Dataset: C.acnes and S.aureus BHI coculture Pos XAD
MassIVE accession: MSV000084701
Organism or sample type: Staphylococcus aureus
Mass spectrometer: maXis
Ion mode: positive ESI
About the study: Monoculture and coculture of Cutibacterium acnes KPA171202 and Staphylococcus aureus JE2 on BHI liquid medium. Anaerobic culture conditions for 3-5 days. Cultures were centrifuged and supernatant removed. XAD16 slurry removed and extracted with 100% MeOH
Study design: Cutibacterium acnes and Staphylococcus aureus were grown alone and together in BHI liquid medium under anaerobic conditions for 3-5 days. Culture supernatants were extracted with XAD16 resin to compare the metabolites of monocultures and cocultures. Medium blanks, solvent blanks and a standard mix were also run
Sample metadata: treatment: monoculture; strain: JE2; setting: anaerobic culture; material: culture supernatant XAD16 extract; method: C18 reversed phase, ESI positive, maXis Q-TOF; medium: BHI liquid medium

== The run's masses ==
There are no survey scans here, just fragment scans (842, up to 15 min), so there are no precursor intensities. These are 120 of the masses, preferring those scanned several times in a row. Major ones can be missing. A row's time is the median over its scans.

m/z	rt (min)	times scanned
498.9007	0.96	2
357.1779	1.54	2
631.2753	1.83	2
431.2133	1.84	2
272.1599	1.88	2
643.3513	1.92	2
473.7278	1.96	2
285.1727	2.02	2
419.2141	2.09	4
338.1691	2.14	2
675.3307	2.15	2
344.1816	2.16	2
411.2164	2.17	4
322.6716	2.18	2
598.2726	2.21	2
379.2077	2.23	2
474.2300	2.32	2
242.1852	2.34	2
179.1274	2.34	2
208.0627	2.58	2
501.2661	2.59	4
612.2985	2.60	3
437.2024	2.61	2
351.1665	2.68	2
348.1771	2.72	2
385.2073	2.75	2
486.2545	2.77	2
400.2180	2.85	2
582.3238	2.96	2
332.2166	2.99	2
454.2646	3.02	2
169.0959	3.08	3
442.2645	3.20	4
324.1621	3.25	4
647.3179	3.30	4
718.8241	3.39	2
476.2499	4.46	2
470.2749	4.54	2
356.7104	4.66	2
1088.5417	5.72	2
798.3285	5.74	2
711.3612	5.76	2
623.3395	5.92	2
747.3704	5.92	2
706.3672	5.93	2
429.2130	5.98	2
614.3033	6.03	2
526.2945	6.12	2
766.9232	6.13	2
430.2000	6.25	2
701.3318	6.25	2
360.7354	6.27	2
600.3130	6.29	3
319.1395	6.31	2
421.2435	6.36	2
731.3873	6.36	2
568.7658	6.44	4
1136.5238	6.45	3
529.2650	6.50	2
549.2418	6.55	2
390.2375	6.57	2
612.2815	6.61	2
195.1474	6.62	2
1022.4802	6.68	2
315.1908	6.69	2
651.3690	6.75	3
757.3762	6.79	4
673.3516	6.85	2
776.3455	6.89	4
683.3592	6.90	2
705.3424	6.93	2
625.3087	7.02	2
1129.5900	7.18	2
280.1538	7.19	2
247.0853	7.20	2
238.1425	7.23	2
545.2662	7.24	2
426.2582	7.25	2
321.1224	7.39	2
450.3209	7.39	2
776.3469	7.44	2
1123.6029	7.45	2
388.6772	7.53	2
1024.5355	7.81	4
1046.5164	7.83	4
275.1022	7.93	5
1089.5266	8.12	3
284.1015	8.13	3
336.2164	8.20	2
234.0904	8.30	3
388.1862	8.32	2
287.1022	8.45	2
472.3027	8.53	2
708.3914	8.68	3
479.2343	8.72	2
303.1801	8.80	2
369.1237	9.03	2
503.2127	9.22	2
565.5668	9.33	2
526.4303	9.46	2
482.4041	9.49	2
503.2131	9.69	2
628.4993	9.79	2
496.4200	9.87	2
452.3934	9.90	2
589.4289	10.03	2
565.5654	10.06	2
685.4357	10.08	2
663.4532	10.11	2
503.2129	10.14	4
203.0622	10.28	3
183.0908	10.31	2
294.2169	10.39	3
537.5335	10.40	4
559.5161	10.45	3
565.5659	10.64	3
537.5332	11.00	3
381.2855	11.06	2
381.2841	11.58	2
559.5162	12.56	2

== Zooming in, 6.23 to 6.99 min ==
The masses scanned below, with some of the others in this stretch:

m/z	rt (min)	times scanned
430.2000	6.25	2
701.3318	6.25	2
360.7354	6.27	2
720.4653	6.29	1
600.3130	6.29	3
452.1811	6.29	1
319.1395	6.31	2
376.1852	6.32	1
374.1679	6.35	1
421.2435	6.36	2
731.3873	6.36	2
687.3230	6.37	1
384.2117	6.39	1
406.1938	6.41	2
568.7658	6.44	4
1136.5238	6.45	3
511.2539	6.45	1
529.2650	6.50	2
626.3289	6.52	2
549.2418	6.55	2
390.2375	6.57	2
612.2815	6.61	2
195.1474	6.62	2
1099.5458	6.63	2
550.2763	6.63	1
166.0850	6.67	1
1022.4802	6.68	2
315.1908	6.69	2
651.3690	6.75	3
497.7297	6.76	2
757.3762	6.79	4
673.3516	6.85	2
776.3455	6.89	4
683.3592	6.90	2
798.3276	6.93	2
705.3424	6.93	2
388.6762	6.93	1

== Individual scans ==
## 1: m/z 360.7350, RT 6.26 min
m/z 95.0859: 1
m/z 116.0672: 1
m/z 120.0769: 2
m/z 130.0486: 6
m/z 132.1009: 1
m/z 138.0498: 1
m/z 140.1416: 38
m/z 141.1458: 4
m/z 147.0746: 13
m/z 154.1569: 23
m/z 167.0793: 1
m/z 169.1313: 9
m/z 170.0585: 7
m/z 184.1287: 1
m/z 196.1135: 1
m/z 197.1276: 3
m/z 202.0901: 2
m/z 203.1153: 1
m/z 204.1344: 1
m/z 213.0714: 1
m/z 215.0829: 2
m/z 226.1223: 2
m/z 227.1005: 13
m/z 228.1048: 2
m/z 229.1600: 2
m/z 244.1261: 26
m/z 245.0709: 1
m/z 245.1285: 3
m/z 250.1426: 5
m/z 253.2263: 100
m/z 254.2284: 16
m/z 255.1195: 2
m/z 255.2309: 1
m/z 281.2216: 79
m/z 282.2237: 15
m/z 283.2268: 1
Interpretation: Fragments with one fitting formula: 154.1569 C10H20N+, 147.0746 C5H11N2O3+, 140.1416 C9H18N+, 130.0486 C5H8NO3+.

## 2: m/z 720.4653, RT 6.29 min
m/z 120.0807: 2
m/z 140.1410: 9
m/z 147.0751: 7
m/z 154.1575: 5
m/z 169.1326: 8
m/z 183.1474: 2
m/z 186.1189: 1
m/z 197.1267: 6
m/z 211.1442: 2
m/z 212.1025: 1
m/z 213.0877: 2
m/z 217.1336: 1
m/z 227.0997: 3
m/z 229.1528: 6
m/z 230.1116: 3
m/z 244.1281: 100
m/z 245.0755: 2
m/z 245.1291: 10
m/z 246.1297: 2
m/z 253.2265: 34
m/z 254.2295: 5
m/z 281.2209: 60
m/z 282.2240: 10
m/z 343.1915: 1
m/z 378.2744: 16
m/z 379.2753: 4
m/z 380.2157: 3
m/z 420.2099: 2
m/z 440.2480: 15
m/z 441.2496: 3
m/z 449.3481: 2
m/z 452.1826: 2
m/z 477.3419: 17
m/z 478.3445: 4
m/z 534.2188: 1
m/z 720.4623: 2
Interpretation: Fragments with one fitting formula: 154.1575 C10H20N+, 140.1410 C9H18N+.

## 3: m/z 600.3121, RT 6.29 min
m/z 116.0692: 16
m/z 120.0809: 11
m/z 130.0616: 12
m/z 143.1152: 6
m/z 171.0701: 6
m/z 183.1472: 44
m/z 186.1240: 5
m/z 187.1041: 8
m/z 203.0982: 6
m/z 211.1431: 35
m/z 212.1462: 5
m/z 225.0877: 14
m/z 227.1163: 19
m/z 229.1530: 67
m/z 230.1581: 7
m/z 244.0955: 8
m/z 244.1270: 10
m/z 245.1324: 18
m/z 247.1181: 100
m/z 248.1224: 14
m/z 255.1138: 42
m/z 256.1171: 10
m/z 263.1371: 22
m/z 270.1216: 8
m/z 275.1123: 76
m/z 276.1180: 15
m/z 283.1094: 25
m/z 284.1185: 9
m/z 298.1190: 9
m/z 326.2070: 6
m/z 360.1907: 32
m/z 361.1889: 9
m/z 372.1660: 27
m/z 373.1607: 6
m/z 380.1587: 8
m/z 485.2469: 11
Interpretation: Best ion formula, uncertain: C29H42N7O7+. Confidence 0.51.
Peak assignments:
- 372.1660 = C18H22N5O4+
- 298.1190 = C21H16NO+
- 284.1185 = C7H18N5O7+
- 283.1094 = C21H15O+
- 270.1216 = C15H16N3O2+
- 263.1371 = C14H19N2O3+
- 255.1138 = C20H15+
- 244.0955 = C14H14NO3+
- 229.1530 = C11H21N2O3+
- 227.1163 = C14H15N2O+
- 211.1431 = C11H19N2O2+
- 183.1472 = C10H19N2O+
- 120.0809 = C8H10N+
- 116.0692 = C5H10NO2+

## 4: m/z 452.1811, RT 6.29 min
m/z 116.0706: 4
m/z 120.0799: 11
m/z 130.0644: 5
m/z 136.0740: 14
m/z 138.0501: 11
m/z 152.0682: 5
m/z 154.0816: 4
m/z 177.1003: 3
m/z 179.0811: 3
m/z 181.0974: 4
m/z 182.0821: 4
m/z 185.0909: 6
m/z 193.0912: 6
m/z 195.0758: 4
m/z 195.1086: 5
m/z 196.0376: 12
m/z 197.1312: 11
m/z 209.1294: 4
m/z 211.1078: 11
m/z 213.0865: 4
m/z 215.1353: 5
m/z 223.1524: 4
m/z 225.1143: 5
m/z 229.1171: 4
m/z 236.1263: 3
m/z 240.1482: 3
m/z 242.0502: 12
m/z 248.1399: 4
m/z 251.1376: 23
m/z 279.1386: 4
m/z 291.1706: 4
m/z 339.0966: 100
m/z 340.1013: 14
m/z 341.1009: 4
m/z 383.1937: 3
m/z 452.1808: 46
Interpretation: Ion C19H31N3NaO6S+, likely [M+Na]+ of C19H31N3O6S; structure open. Confidence 0.89. Class: Carboxylic acids and derivatives. A better scan would help confirm this.
Peak assignments:
- 452.1808 = precursor
- 225.1143 = C9H21O4S+
- 195.1086 = C8H16N2NaO2+
- 182.0821 = C6H16NO3S+
- 136.0740 = C8H10NO+
- 130.0644 = C9H8N+
- 120.0799 = C8H10N+

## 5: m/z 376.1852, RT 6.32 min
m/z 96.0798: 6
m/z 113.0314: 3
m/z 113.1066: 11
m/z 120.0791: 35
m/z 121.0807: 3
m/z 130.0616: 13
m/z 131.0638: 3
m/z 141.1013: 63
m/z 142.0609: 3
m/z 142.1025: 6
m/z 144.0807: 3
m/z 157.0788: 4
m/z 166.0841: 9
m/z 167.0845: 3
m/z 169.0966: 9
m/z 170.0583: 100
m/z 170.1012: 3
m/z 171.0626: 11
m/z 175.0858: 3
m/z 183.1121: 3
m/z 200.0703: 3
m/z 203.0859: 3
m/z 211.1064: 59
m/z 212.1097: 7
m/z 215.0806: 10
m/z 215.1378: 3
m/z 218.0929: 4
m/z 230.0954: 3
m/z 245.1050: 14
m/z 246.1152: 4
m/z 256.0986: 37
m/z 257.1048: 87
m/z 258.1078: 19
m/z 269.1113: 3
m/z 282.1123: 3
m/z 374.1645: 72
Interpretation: Ion C19H26N3O5+, likely [M+H]+ of C19H25N3O5; structure open. Confidence 0.80.
Peak assignments:
- 257.1048 = C18H13N2+
- 245.1050 = C17H13N2+
- 218.0929 = C16H12N+
- 215.0806 = C12H11N2O2+
- 211.1064 = C10H15N2O3+
- 170.0583 = C11H8NO+
- 169.0966 = C8H13N2O2+
- 166.0841 = C9H12NO2+
- 141.1013 = C7H13N2O+
- 120.0791 = C8H10N+
- 113.1066 = C6H13N2+
- 96.0798 = C6H10N+
Possible structures for C19H25N3O5 [M+H]+ (probability):
- CC(C)CC1NC(=O)C(CC(=O)NC(Cc2ccccc2)C(=O)O)NC1=O (in silico): 0.16
- something else: 0.84

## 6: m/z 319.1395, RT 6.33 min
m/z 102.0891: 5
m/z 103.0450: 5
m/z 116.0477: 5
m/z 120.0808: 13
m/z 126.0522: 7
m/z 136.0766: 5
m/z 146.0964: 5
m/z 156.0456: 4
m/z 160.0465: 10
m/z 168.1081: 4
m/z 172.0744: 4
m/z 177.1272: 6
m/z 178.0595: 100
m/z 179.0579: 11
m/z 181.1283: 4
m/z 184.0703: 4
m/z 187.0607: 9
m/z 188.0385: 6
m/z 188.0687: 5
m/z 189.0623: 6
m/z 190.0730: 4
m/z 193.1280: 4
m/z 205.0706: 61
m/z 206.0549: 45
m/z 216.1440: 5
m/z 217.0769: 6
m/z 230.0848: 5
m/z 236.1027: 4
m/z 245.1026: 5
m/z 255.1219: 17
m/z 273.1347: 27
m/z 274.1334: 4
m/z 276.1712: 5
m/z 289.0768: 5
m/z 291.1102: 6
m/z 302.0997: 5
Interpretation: Ion C15H19N4O4+, likely [M+H]+ of C15H18N4O4; structure open. Confidence 0.93.
Peak assignments:
- 273.1347 = C14H17N4O2+ loss of CH2O2
- 255.1219 = C14H15N4O+ loss of CH2O2 + H2O
- 206.0549 = C9H8N3O3+
- 205.0706 = C9H9N4O2+
- 188.0687 = C11H10NO2+
- 187.0607 = C9H7N4O+
- 184.0703 = C7H10N3O3+
- 179.0579 = C12H7N2+
- 178.0595 = C8H8N3O2+
- 177.1272 = C12H17O+
- 172.0744 = C11H10NO+
- 146.0964 = C10H12N+
- 120.0808 = C8H10N+
- 116.0477 = C8H6N+

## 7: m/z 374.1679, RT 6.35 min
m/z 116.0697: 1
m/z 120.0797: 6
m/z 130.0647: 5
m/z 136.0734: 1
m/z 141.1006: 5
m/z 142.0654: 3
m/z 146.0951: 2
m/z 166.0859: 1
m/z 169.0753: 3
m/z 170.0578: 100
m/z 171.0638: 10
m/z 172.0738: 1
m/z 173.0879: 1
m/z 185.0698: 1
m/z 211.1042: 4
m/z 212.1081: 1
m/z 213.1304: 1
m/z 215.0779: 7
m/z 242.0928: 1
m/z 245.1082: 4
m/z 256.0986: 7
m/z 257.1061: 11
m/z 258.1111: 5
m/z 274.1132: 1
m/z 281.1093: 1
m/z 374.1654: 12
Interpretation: Best ion formula, uncertain: C19H24N3O5+. A better scan would help confirm this. Confidence 0.74.
Peak assignments:
- 374.1654 = precursor
- 257.1061 = C18H13N2+
- 215.0779 = C12H11N2O2+
- 170.0578 = C11H8NO+
- 141.1006 = C7H13N2O+
- 130.0647 = C9H8N+
- 120.0797 = C8H10N+

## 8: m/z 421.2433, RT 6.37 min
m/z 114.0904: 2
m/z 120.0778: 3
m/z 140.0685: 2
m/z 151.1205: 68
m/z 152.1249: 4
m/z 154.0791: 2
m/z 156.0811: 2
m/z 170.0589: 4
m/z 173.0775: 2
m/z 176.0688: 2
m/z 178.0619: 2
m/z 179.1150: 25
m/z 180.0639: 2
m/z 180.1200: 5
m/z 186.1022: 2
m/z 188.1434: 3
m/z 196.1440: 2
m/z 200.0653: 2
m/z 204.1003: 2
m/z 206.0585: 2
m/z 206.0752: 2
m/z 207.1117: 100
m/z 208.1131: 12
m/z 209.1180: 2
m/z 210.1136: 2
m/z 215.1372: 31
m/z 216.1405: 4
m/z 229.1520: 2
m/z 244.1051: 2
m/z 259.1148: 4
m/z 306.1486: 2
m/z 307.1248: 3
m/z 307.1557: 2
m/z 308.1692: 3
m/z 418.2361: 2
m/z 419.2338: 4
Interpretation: Ion C21H33N4O5+, likely [M+H]+ of C21H32N4O5; structure open. Confidence 0.81. Class: Carboxylic acids and derivatives.
Peak assignments:
- 215.1372 = C10H19N2O3+
- 207.1117 = C11H15N2O2+
- 179.1150 = C10H15N2O+
- 170.0589 = C11H8NO+
- 151.1205 = C9H15N2+

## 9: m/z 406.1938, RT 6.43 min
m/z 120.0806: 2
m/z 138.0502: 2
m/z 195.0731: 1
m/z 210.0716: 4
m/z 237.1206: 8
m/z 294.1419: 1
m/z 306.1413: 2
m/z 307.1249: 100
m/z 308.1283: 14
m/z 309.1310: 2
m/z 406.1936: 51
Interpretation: Ion C18H29N3NaO6+, likely [M+Na]+ of C18H29N3O6; structure open. Confidence 0.99.

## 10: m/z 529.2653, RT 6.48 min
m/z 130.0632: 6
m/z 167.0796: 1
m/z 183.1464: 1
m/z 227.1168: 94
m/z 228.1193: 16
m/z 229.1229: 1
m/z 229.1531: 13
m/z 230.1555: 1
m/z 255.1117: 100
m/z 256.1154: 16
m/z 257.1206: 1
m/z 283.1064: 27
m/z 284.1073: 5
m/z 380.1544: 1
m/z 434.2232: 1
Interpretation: Composition C27H37N4O7+; not identified further. Another ion of the same compound would help confirm this. Confidence 0.90.
Peak assignments:
- 283.1064 = C16H15N2O3+
- 255.1117 = C15H15N2O2+
- 229.1531 = C11H21N2O3+
- 227.1168 = C14H15N2O+
- 130.0632 = C9H8N+

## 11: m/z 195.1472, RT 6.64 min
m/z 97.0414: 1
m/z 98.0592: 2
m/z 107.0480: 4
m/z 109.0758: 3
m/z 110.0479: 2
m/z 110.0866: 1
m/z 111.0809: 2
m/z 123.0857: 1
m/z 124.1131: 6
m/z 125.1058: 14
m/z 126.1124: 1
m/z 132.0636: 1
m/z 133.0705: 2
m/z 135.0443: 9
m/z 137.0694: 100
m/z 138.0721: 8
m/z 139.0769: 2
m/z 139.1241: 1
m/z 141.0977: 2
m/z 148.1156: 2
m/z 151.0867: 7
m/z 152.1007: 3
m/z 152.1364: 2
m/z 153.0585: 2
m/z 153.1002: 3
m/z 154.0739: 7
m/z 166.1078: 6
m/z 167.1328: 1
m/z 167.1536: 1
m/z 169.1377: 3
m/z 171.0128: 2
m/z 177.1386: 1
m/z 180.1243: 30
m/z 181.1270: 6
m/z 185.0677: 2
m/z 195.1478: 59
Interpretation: Composition C11H19N2O+; not identified further. Confidence 0.92.
Peak assignments:
- 195.1478 = precursor
- 151.0867 = C8H11N2O+ loss of C3H8
- 137.0694 = C7H9N2O+ loss of C4H10
- 125.1058 = C7H13N2+ loss of C4H6O
- 107.0480 = C7H7O+ loss of C4H12N2

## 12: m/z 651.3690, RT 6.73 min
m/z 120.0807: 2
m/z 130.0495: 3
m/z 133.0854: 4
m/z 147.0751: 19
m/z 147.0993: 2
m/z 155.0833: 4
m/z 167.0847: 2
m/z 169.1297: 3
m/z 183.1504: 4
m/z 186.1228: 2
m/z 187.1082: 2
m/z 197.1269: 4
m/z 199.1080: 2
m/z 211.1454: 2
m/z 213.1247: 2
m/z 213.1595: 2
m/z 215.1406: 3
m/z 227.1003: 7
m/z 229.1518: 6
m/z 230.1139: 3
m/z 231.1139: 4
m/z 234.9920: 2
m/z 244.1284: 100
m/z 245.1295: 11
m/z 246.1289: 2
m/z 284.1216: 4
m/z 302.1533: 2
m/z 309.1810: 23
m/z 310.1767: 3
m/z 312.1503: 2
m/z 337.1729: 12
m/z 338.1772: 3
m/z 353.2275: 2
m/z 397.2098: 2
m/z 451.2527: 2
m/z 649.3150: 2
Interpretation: Composition C31H51N6O9+; not identified further. Confidence 0.95.
Peak assignments:
- 244.1284 = C10H18N3O4+
- 229.1518 = C11H21N2O3+
- 155.0833 = C12H11+
- 147.0751 = C5H11N2O3+

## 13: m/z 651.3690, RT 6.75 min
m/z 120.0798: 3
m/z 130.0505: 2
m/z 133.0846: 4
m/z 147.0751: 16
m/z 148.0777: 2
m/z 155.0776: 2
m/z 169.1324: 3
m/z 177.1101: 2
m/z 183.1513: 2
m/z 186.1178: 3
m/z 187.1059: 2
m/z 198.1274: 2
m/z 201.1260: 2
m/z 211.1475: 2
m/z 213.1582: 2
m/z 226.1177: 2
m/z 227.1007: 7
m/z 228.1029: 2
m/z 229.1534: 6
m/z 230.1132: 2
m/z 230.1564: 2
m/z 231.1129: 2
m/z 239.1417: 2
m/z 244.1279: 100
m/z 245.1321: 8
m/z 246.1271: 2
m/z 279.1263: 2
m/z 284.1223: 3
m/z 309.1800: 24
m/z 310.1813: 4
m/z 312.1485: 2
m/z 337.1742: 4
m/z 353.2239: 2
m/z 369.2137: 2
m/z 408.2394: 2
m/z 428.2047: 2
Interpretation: Composition C31H51N6O9+; not identified further. Confidence 0.95.
Peak assignments:
- 244.1279 = C10H18N3O4+
- 229.1534 = C11H21N2O3+
- 147.0751 = C5H11N2O3+

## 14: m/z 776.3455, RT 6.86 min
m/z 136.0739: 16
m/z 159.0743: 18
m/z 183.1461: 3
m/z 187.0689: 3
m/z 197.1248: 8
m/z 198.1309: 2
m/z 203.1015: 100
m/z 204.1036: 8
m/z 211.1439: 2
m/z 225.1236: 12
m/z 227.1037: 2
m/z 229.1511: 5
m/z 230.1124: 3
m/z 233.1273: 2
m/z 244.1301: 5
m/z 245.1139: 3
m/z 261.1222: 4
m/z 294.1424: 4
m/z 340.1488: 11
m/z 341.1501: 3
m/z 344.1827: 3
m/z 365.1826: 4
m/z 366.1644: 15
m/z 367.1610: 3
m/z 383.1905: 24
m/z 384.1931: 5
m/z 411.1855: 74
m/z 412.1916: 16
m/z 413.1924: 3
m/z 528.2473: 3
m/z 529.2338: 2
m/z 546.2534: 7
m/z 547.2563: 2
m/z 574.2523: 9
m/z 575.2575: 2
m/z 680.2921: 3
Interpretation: Ion C35H50N7O13+, likely [M+H]+ of C35H49N7O13; structure open. Confidence 0.94. Class: Polypeptides.
Peak assignments:
- 365.1826 = C22H25N2O3+
- 261.1222 = C14H17N2O3+
- 159.0743 = C6H11N2O3+
- 136.0739 = C8H10NO+
Possible structures for C35H49N7O13 [M+H]+ (probability):
- CC(C)CC(NC(=O)C1CCC(=O)N1)C(=O)NC(CC(=O)O)C(=O)NC(C)C(=O)NC(Cc1ccc(O)cc1)C(=O)N1CCCC1C(=O)NC(CO)C(=O)O (in silico): 0.10
- something else: 0.90

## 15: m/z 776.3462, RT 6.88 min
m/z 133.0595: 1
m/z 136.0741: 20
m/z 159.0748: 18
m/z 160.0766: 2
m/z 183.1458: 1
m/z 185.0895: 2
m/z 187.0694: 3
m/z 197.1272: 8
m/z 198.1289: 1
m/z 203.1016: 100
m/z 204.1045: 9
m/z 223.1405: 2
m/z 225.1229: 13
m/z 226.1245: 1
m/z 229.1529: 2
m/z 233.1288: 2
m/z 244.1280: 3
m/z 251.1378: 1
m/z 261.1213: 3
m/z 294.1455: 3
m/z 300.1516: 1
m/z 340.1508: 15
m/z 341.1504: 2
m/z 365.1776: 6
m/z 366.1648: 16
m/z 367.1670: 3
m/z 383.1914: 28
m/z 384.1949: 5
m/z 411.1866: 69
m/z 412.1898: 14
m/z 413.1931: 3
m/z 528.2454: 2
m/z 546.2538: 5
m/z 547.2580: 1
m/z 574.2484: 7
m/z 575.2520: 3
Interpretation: Ion C35H50N7O13+, likely [M+H]+ of C35H49N7O13; structure open. Confidence 0.95. Class: Polypeptides.
Peak assignments:
- 225.1229 = C11H17N2O3+
- 197.1272 = C10H17N2O2+
- 159.0748 = C6H11N2O3+
- 136.0741 = C8H10NO+
Possible structures for C35H49N7O13 [M+H]+ (probability):
- CC(C)CC(NC(=O)C1CCC(=O)N1)C(=O)NC(CC(=O)O)C(=O)NC(C)C(=O)NC(Cc1ccc(O)cc1)C(=O)N1CCCC1C(=O)NC(CO)C(=O)O (in silico): 0.10
- something else: 0.90

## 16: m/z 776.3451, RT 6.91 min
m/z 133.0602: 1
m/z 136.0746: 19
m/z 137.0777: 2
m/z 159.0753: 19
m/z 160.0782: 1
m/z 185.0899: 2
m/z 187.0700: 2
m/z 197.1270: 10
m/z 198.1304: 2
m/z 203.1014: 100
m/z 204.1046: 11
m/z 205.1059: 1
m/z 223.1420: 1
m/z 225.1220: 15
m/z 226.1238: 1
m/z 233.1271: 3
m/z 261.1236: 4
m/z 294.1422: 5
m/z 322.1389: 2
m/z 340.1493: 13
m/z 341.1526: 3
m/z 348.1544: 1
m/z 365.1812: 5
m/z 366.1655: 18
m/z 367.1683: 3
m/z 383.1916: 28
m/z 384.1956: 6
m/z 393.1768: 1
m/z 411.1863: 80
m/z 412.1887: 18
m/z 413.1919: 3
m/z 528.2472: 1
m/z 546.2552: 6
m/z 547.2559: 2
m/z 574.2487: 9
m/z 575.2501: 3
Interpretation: Ion C35H50N7O13+, likely [M+H]+ of C35H49N7O13; structure open. Confidence 0.95. Class: Polypeptides.
Peak assignments:
- 225.1220 = C11H17N2O3+
- 197.1270 = C10H17N2O2+
- 159.0753 = C6H11N2O3+
- 136.0746 = C8H10NO+
Possible structures for C35H49N7O13 [M+H]+ (probability):
- CC(C)CC(NC(=O)C1CCC(=O)N1)C(=O)NC(CC(=O)O)C(=O)NC(C)C(=O)NC(Cc1ccc(O)cc1)C(=O)N1CCCC1C(=O)NC(CO)C(=O)O (in silico): 0.10
- something else: 0.90

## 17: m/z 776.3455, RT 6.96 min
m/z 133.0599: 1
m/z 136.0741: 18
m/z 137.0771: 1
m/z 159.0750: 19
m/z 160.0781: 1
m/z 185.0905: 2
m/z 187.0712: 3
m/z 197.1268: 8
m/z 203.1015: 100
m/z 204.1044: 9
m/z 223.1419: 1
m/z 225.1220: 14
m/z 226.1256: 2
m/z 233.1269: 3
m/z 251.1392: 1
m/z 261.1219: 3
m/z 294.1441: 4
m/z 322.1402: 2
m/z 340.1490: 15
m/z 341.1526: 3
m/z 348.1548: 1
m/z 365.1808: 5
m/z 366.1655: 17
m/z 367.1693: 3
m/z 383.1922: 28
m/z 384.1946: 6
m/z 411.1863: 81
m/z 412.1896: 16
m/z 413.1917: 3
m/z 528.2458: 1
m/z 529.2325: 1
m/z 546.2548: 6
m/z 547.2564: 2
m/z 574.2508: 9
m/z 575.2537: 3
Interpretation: Ion C35H50N7O13+, likely [M+H]+ of C35H49N7O13; structure open. Confidence 0.95. Class: Polypeptides.
Peak assignments:
- 225.1220 = C11H17N2O3+
- 197.1268 = C10H17N2O2+
- 159.0750 = C6H11N2O3+
- 136.0741 = C8H10NO+
Possible structures for C35H49N7O13 [M+H]+ (probability):
- CC(C)CC(NC(=O)C1CCC(=O)N1)C(=O)NC(CC(=O)O)C(=O)NC(C)C(=O)NC(Cc1ccc(O)cc1)C(=O)N1CCCC1C(=O)NC(CO)C(=O)O (in silico): 0.10
- something else: 0.90

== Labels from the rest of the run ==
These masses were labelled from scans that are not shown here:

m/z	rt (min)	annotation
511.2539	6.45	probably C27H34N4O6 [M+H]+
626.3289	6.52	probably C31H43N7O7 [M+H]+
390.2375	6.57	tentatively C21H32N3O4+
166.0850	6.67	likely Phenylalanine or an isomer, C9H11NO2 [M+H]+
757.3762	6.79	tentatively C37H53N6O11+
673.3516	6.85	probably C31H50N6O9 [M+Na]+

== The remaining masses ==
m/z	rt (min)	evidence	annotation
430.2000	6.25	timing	probably [M+H]+ of the molecule that gives 452.1811 (C19H31N3O6S)
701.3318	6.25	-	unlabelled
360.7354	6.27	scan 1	unlabelled
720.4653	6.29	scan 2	unlabelled
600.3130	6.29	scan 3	tentatively C29H42N7O7+
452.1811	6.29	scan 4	probably C19H31N3O6S [M+Na]+
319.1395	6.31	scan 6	probably C15H18N4O4 [M+H]+
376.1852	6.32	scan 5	probably C19H25N3O5 [M+H]+
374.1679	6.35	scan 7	tentatively C19H24N3O5+
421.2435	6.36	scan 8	probably C21H32N4O5 [M+H]+
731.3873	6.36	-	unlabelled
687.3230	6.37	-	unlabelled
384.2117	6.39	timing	probably [M+H]+ of the molecule that gives 406.1938 (C18H29N3O6)
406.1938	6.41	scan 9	probably C18H29N3O6 [M+Na]+
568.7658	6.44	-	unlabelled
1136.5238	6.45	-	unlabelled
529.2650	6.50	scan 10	probably C27H37N4O7+
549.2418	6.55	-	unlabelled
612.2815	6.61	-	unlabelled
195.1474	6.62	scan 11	C11H19N2O+
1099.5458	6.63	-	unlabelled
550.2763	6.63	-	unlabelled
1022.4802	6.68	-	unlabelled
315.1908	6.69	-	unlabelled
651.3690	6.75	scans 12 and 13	C31H51N6O9+
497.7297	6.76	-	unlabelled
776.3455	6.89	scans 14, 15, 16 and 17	probably C35H49N7O13 [M+H]+
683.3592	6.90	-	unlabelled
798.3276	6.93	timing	probably [M+Na]+ of the molecule that gives 776.3455 (C35H49N7O13)
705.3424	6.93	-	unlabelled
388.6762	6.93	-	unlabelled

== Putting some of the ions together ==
- At 6.29 min, 2 masses probably come from one molecule, C19H31N3O6S: 452.1811 [M+Na]+ and 430.2000 [M+H]+.
- At 6.41 min, 2 masses probably come from one molecule, C18H29N3O6: 406.1938 [M+Na]+ and 384.2117 [M+H]+.
- At 6.89 min, 2 masses probably come from one molecule, C35H49N7O13: 776.3455 [M+H]+ and 798.3276 [M+Na]+.